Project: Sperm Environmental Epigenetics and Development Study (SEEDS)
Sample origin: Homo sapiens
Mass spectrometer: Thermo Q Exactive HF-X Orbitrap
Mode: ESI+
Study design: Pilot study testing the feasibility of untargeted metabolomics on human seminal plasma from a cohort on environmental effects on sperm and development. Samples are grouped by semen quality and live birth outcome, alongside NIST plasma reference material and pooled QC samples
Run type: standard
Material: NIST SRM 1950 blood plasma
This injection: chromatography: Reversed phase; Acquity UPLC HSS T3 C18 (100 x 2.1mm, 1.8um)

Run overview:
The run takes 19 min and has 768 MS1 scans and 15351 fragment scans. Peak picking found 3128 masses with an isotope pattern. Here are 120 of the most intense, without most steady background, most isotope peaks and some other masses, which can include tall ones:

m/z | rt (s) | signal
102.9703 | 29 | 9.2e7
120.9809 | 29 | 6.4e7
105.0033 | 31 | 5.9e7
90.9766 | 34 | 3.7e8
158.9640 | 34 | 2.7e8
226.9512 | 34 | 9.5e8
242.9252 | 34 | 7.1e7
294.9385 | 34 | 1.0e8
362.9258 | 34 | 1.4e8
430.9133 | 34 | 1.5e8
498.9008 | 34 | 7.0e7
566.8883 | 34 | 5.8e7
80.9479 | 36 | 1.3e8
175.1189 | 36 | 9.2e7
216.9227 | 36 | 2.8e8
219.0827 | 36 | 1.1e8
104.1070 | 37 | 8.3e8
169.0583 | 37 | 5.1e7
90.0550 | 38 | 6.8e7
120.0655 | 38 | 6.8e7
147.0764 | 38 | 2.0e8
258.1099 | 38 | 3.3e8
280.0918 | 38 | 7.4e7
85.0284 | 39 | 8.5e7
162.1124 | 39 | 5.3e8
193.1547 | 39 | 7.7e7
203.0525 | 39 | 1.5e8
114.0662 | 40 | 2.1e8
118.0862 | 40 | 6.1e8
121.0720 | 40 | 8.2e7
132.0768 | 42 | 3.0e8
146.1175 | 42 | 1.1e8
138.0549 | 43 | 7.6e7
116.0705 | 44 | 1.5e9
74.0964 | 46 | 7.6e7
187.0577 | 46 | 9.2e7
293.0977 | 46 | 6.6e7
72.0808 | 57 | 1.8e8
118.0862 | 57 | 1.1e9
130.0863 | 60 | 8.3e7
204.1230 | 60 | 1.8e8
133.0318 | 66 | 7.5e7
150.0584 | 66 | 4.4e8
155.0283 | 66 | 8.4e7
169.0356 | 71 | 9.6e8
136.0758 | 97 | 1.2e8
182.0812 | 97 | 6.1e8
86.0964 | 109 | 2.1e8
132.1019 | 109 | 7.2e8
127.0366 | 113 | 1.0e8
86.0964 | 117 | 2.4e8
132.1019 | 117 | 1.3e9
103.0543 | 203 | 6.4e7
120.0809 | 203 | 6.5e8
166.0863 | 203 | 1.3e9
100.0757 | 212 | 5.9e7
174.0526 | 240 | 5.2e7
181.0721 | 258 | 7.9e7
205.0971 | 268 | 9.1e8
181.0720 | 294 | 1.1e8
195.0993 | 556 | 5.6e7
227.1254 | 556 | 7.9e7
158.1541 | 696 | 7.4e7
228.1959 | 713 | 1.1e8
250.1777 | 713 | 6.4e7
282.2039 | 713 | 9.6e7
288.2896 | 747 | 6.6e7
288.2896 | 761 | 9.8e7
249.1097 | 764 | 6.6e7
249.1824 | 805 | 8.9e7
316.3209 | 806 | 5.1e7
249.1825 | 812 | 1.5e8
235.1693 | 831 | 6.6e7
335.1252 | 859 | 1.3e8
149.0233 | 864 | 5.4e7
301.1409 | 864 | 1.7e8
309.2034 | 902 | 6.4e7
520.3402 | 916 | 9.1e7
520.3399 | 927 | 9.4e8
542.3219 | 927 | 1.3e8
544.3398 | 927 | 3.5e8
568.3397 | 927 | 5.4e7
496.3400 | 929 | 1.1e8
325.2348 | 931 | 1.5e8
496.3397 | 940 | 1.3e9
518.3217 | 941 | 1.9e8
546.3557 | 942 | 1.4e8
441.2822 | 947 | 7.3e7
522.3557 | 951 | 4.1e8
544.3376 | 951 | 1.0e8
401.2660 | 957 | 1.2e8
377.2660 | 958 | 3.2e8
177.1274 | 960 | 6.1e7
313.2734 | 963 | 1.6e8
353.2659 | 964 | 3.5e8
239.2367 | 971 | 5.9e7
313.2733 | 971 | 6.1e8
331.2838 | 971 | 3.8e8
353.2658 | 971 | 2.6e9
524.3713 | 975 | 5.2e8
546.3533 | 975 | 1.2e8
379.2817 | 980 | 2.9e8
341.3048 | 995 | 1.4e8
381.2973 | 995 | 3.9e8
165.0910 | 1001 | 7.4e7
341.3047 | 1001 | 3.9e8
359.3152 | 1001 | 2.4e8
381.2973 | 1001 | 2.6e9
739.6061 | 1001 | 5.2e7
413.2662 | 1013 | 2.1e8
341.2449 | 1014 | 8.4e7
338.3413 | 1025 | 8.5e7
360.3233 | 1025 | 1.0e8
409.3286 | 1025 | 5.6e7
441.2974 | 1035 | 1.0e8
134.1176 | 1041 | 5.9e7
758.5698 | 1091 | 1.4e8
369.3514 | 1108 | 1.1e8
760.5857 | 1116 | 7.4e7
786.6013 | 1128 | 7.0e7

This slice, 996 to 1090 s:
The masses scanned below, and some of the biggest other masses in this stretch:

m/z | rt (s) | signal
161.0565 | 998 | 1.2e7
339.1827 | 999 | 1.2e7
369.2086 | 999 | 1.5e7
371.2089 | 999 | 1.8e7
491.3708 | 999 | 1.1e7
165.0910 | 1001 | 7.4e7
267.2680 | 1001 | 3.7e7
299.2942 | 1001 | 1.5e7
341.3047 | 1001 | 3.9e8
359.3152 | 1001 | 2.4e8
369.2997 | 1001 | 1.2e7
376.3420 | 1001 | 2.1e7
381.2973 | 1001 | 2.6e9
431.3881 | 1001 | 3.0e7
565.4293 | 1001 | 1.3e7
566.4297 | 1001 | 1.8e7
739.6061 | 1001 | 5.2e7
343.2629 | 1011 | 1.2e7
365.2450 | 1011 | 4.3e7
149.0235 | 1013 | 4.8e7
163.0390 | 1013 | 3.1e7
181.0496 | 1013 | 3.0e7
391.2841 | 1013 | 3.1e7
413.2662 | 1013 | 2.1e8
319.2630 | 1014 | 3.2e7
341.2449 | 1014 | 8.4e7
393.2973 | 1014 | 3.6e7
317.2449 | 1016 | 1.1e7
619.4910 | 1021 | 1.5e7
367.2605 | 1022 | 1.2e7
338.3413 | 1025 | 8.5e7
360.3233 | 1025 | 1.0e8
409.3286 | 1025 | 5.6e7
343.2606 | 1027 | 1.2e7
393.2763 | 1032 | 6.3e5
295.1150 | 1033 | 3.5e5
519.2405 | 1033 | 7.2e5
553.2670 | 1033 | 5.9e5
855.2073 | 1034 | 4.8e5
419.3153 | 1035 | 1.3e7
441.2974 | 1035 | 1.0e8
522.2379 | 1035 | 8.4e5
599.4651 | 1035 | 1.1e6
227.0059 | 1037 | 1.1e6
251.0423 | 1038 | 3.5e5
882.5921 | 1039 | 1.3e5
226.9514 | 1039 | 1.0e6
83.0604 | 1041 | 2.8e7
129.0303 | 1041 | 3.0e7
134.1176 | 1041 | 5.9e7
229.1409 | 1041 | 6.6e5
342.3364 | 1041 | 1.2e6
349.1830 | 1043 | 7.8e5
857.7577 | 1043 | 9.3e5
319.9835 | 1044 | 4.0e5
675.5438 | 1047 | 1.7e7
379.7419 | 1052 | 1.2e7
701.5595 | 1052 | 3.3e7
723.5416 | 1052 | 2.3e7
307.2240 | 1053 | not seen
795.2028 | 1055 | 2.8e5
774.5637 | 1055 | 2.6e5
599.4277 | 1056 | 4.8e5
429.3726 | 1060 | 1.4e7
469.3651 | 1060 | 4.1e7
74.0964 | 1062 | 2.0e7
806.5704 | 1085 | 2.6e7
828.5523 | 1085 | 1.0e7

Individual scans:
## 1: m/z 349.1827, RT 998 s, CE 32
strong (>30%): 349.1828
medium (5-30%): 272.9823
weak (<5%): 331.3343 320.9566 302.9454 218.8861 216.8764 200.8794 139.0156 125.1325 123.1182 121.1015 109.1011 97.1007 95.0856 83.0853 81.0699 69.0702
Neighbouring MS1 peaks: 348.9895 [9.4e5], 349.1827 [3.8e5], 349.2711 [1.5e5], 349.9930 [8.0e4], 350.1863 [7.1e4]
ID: Fragments with one fitting formula: 125.1325 C9H17+, 121.1015 C9H13+, 109.1011 C8H13+, 97.1007 C7H13+, 95.0856 C7H11+, 83.0853 C6H11+, 81.0699 C6H9+, 69.0702 C5H9+. The spectrum may be mixed.

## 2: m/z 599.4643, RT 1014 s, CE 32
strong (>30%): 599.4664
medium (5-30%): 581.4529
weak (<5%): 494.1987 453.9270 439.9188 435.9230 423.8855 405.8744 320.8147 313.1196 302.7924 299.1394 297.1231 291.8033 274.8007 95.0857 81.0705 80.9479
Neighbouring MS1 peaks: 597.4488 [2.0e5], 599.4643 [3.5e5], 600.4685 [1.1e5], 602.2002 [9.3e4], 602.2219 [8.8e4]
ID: Composition C36H64NaO5+; not identified further. Another ion of the same compound would help confirm this.

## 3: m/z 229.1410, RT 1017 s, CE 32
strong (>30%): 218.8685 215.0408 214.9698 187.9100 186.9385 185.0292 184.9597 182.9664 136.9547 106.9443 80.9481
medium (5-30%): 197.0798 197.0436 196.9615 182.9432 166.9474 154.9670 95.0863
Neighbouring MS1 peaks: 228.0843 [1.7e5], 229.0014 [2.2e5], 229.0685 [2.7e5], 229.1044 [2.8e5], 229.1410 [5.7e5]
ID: Reads as inorganic or metal-containing ion. A better scan would help confirm this. The spectrum may be mixed.

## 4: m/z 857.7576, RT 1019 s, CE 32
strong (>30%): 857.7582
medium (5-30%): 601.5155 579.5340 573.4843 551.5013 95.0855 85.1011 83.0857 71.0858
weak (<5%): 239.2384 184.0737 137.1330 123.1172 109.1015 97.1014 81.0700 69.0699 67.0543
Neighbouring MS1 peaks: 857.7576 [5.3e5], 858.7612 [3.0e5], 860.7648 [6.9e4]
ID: Best ion formula, uncertain: C53H102NaO6+.
Annotated peaks: m/z 857.7582 precursor; m/z 601.5155 C37H70NaO4+; m/z 573.4843 C35H66NaO4+; m/z 551.5013 C33H68NaO4+; m/z 137.1330 C10H17+; m/z 123.1172 C9H15+; m/z 109.1015 C8H13+; m/z 97.1014 C7H13+; m/z 95.0855 C7H11+; m/z 85.1011 C6H13+; m/z 83.0857 C6H11+; m/z 81.0700 C6H9+; m/z 71.0858 C5H11+; m/z 69.0699 C5H9+; m/z 67.0543 C5H7+

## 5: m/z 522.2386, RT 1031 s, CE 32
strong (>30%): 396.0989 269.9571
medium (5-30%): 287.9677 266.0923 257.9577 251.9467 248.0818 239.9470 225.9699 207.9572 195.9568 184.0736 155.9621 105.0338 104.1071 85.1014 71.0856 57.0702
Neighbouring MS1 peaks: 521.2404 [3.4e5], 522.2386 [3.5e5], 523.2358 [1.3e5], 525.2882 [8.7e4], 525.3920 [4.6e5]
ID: Fragments with one fitting formula: 104.1071 C5H14NO+, 85.1014 C6H13+, 71.0856 C5H11+, 57.0702 C4H9+.

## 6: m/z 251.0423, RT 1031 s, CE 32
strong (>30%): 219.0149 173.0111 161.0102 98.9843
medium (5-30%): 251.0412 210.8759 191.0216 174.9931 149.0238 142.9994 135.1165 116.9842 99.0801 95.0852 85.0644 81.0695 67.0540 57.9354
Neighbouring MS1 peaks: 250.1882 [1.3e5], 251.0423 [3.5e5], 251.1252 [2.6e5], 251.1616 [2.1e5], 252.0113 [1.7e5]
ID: Fragments with one fitting formula: 99.0801 C6H11O+, 85.0644 C5H9O+, 67.0540 C5H7+. The spectrum may be mixed.

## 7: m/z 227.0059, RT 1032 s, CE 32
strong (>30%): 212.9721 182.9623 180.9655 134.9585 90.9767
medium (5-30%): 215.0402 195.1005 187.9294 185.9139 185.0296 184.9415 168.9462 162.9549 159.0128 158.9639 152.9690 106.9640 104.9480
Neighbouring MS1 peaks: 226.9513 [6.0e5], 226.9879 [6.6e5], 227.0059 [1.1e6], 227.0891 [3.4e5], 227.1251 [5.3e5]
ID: Reads as inorganic or metal-containing ion. The spectrum may be mixed.

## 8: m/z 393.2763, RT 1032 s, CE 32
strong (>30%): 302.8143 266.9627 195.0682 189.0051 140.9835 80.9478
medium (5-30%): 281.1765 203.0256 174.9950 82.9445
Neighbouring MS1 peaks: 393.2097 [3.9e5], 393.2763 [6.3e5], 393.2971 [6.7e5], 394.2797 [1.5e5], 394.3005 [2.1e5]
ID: Best ion formula, uncertain: C22H42KO3+. Another ion of the same compound would help confirm this. The spectrum may be mixed.

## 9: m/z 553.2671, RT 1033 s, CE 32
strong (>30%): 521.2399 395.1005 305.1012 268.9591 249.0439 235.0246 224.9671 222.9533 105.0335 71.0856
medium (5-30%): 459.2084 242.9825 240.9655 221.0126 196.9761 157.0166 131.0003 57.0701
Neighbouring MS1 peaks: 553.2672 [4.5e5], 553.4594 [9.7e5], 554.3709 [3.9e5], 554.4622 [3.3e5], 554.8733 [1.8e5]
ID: Neutral losses: CH4O to 521.2399. Fragments with one fitting formula: 71.0856 C5H11+, 57.0701 C4H9+. The spectrum may be mixed.

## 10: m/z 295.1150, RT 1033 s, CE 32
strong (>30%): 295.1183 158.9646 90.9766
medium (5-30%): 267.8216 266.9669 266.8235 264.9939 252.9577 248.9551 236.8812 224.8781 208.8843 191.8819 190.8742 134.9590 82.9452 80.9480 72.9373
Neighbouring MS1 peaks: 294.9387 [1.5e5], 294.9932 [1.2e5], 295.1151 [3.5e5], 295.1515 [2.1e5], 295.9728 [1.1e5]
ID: Reads as inorganic or metal-containing ion. The spectrum may be mixed.

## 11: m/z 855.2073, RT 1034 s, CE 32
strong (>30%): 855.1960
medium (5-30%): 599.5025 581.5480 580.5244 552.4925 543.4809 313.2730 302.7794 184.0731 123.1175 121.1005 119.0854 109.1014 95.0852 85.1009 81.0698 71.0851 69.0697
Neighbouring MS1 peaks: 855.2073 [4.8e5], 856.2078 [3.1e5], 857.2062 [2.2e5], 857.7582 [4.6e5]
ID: Fragments with one fitting formula: 119.0854 C9H11+, 109.1014 C8H13+, 95.0852 C7H11+, 85.1009 C6H13+, 81.0698 C6H9+, 71.0851 C5H11+, 69.0697 C5H9+.

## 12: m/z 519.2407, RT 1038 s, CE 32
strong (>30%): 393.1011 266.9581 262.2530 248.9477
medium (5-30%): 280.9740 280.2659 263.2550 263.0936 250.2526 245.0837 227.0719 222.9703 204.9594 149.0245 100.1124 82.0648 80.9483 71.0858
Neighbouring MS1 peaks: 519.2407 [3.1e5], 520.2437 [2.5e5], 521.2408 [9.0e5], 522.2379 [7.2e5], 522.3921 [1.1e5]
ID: Fragments with one fitting formula: 100.1124 C6H14N+, 82.0648 C5H8N+, 71.0858 C5H11+.

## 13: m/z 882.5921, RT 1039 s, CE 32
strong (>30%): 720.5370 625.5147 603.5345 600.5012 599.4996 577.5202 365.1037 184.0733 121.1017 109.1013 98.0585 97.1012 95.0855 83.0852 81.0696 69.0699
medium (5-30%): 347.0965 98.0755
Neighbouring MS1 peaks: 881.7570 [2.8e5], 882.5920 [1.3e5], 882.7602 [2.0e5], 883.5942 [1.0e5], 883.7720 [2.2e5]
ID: Fragments with one fitting formula: 121.1017 C9H13+, 109.1013 C8H13+, 97.1012 C7H13+, 95.0855 C7H11+, 83.0852 C6H11+, 81.0696 C6H9+, 69.0699 C5H9+. The spectrum may be mixed.

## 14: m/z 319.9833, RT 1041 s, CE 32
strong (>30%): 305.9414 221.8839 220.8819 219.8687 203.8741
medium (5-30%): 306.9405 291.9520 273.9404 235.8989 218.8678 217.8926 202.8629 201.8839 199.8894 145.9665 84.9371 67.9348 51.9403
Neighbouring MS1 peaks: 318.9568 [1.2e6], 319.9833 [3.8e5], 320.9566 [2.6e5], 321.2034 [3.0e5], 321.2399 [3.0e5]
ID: Reads as inorganic or metal-containing ion.

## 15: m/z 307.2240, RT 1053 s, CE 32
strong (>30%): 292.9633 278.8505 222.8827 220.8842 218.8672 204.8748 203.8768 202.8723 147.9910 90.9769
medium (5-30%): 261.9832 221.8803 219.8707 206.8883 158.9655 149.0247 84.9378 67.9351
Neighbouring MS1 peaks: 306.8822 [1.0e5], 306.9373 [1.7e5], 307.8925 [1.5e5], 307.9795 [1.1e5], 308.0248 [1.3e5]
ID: Unknown.

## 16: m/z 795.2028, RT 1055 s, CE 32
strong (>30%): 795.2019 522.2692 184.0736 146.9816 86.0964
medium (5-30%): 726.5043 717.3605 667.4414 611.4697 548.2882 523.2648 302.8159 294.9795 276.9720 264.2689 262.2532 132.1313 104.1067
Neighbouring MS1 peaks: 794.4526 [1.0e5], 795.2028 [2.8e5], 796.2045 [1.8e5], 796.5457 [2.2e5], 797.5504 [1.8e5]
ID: Fragments with one fitting formula: 104.1067 C5H14NO+, 86.0964 C5H12N+. Commonly read as 104.1067 (choline), though other structures fit.

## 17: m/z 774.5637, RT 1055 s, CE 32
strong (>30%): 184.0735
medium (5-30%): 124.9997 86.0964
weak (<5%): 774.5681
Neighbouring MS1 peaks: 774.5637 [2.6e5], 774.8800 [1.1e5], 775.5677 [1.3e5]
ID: Likely the lipid PC 34:2;O (C42H80NO9P, [M+H]+).
Annotated peaks: m/z 774.5681 precursor; m/z 184.0735 C5H15NO4P+; m/z 124.9997 C2H6O4P+; m/z 86.0964 C5H12N+

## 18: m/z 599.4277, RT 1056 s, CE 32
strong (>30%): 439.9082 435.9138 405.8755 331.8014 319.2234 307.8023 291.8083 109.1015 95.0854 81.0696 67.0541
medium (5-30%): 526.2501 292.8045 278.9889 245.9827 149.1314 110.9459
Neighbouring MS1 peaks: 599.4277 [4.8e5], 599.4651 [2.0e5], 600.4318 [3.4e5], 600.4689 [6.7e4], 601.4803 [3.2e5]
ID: Best ion formula, uncertain: C35H60NaO6+. This spectrum alone may not be enough to confirm it.

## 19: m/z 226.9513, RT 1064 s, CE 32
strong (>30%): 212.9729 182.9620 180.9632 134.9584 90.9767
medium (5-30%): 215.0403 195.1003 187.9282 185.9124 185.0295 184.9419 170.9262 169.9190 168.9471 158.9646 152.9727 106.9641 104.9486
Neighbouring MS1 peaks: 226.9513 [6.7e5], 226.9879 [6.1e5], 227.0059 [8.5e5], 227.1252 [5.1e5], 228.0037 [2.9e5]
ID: Reads as salt cluster ion. The spectrum may be mixed.

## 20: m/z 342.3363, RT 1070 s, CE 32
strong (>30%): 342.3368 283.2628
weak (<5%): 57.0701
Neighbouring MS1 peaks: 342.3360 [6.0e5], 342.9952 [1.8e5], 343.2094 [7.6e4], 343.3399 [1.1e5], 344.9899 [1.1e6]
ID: C21H44NO2+; most likely C21H44NO2 as [M]+. No structure assigned. Likely class: Organonitrogen compounds.
Ranked candidates for C21H44NO2 [M]+: hexadecanoylcholine, CCCCCCCCCCCCCCCC(=O)OCC[N+](C)(C)C: 0.54; not listed: 0.46
Annotated peaks: m/z 342.3368 precursor; m/z 283.2628 C18H35O2+

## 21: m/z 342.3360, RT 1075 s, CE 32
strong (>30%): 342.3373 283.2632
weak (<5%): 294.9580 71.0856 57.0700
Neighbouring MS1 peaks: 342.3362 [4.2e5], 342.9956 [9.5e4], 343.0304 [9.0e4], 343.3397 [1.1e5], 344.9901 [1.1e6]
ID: C21H44NO2+; most likely C21H44NO2 as [M]+. No structure assigned. Likely class: Organonitrogen compounds.
Ranked candidates for C21H44NO2 [M]+: hexadecanoylcholine, CCCCCCCCCCCCCCCC(=O)OCC[N+](C)(C)C: 0.53; not listed: 0.47
Annotated peaks: m/z 342.3373 precursor; m/z 283.2632 C18H35O2+

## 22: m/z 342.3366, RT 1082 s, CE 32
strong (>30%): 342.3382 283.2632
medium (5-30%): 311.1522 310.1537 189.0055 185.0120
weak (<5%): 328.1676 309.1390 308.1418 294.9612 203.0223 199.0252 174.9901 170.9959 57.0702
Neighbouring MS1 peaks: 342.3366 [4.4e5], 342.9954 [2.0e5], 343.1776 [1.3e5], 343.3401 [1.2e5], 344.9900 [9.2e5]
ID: C21H44NO2+; most likely C21H44NO2 as [M]+. No structure assigned. Likely class: Organonitrogen compounds.
Ranked candidates for C21H44NO2 [M]+: hexadecanoylcholine, CCCCCCCCCCCCCCCC(=O)OCC[N+](C)(C)C: 0.57; not listed: 0.43
Annotated peaks: m/z 342.3382 precursor; m/z 283.2632 C18H35O2+

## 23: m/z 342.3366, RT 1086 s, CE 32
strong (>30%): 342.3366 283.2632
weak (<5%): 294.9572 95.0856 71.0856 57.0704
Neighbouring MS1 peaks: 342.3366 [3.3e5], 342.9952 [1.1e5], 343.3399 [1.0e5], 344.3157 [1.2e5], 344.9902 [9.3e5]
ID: C21H44NO2+; most likely C21H44NO2 as [M]+. No structure assigned. Likely class: Organonitrogen compounds.
Ranked candidates for C21H44NO2 [M]+: hexadecanoylcholine, CCCCCCCCCCCCCCCC(=O)OCC[N+](C)(C)C: 0.54; not listed: 0.46
Annotated peaks: m/z 342.3366 precursor; m/z 283.2632 C18H35O2+

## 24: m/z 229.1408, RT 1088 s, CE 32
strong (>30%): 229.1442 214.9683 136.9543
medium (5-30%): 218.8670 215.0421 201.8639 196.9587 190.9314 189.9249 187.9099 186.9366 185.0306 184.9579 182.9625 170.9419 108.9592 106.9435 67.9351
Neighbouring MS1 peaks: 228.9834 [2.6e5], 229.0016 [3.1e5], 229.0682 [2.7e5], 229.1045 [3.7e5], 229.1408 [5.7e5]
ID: Reads as inorganic or metal-containing ion. The spectrum may be mixed.

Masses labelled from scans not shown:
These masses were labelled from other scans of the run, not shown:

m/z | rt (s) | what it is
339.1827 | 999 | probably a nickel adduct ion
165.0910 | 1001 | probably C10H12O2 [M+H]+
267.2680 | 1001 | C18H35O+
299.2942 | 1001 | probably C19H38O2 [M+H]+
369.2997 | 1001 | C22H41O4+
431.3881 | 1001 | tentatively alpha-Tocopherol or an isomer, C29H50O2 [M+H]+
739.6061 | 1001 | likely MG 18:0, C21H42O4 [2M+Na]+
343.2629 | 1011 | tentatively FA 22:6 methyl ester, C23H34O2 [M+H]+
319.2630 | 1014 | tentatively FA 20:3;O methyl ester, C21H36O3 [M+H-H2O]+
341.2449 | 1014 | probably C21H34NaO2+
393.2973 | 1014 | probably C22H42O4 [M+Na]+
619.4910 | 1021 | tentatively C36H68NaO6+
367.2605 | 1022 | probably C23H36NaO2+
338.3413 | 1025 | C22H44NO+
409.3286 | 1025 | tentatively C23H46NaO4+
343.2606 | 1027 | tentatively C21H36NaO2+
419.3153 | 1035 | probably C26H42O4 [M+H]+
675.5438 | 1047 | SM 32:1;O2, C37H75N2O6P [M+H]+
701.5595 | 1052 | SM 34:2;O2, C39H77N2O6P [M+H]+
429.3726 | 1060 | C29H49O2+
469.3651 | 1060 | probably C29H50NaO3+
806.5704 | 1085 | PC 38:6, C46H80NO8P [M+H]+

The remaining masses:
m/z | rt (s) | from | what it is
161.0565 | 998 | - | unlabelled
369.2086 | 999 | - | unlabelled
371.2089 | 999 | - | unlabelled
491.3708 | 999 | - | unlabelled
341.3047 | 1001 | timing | probably [M+H-H2O]+ of the molecule that gives 739.6061 (likely MG 18:0)
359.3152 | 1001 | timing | probably [M+H]+ of the molecule that gives 739.6061 (likely MG 18:0)
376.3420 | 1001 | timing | probably [M+NH4]+ of the molecule that gives 739.6061 (likely MG 18:0)
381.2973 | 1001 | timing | probably [M+Na]+ of the molecule that gives 739.6061 (likely MG 18:0)
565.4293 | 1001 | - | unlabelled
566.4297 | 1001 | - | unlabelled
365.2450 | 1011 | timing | probably [M+Na]+ of the molecule that gives 343.2629 (tentatively FA 22:6 methyl ester)
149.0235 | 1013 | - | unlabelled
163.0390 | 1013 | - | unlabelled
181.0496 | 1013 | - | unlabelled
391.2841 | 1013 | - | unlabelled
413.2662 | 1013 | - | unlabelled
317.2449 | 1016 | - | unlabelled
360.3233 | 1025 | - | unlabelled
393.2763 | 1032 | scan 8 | tentatively C22H42KO3+ (the spectrum may be mixed)
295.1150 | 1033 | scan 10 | probably an inorganic or metal-containing ion
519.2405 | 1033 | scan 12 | unlabelled
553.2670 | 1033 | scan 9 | unlabelled
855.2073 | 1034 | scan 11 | unlabelled
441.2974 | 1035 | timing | probably [M+Na]+ of the molecule that gives 419.3153 (C26H42O4)
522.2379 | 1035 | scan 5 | unlabelled
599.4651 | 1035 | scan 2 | probably C36H64NaO5+
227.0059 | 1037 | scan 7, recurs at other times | probably an inorganic or metal-containing ion (perhaps background, or a peak's tail)
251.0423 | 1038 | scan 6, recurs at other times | unlabelled (perhaps background, or a peak's tail)
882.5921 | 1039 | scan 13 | unlabelled
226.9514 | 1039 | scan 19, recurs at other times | probably a salt cluster ion (perhaps background, or a peak's tail)
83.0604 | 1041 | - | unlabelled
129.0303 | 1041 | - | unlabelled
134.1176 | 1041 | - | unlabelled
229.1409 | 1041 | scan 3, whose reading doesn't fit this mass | unlabelled
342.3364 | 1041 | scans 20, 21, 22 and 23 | probably C21H44NO2 [M]+
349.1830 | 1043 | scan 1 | unlabelled
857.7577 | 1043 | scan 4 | tentatively C53H102NaO6+
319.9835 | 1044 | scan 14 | probably an inorganic or metal-containing ion
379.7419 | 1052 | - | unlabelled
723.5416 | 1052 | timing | probably [M+Na]+ of the molecule that gives 701.5595 (SM 34:2;O2)
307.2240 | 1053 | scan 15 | unlabelled
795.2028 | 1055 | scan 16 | unlabelled
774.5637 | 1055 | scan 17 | likely PC 34:2;O, C42H80NO9P [M+H]+
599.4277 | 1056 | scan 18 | tentatively C35H60NaO6+
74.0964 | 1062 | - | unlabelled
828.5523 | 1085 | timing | probably [M+Na]+ of the molecule that gives 806.5704 (PC 38:6)

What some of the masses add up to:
- At 1001 s, 5 masses probably come from one molecule, likely MG 18:0 (C21H42O4): 739.6061 [2M+Na]+, 359.3152 [M+H]+, 381.2973 [M+Na]+, 376.3420 [M+NH4]+ and 341.3047 [M+H-H2O]+.
- At 1011 s, 2 masses probably come from one molecule, tentatively FA 22:6 methyl ester (C23H34O2): 343.2629 [M+H]+ and 365.2450 [M+Na]+.
- At 1035 s, 2 masses probably come from one molecule, C26H42O4: 419.3153 [M+H]+ and 441.2974 [M+Na]+.
- At 1052 s, 2 masses probably come from one molecule, SM 34:2;O2 (C39H77N2O6P): 701.5595 [M+H]+ and 723.5416 [M+Na]+.
- At 1085 s, 2 masses probably come from one molecule, PC 38:6 (C46H80NO8P): 806.5704 [M+H]+ and 828.5523 [M+Na]+.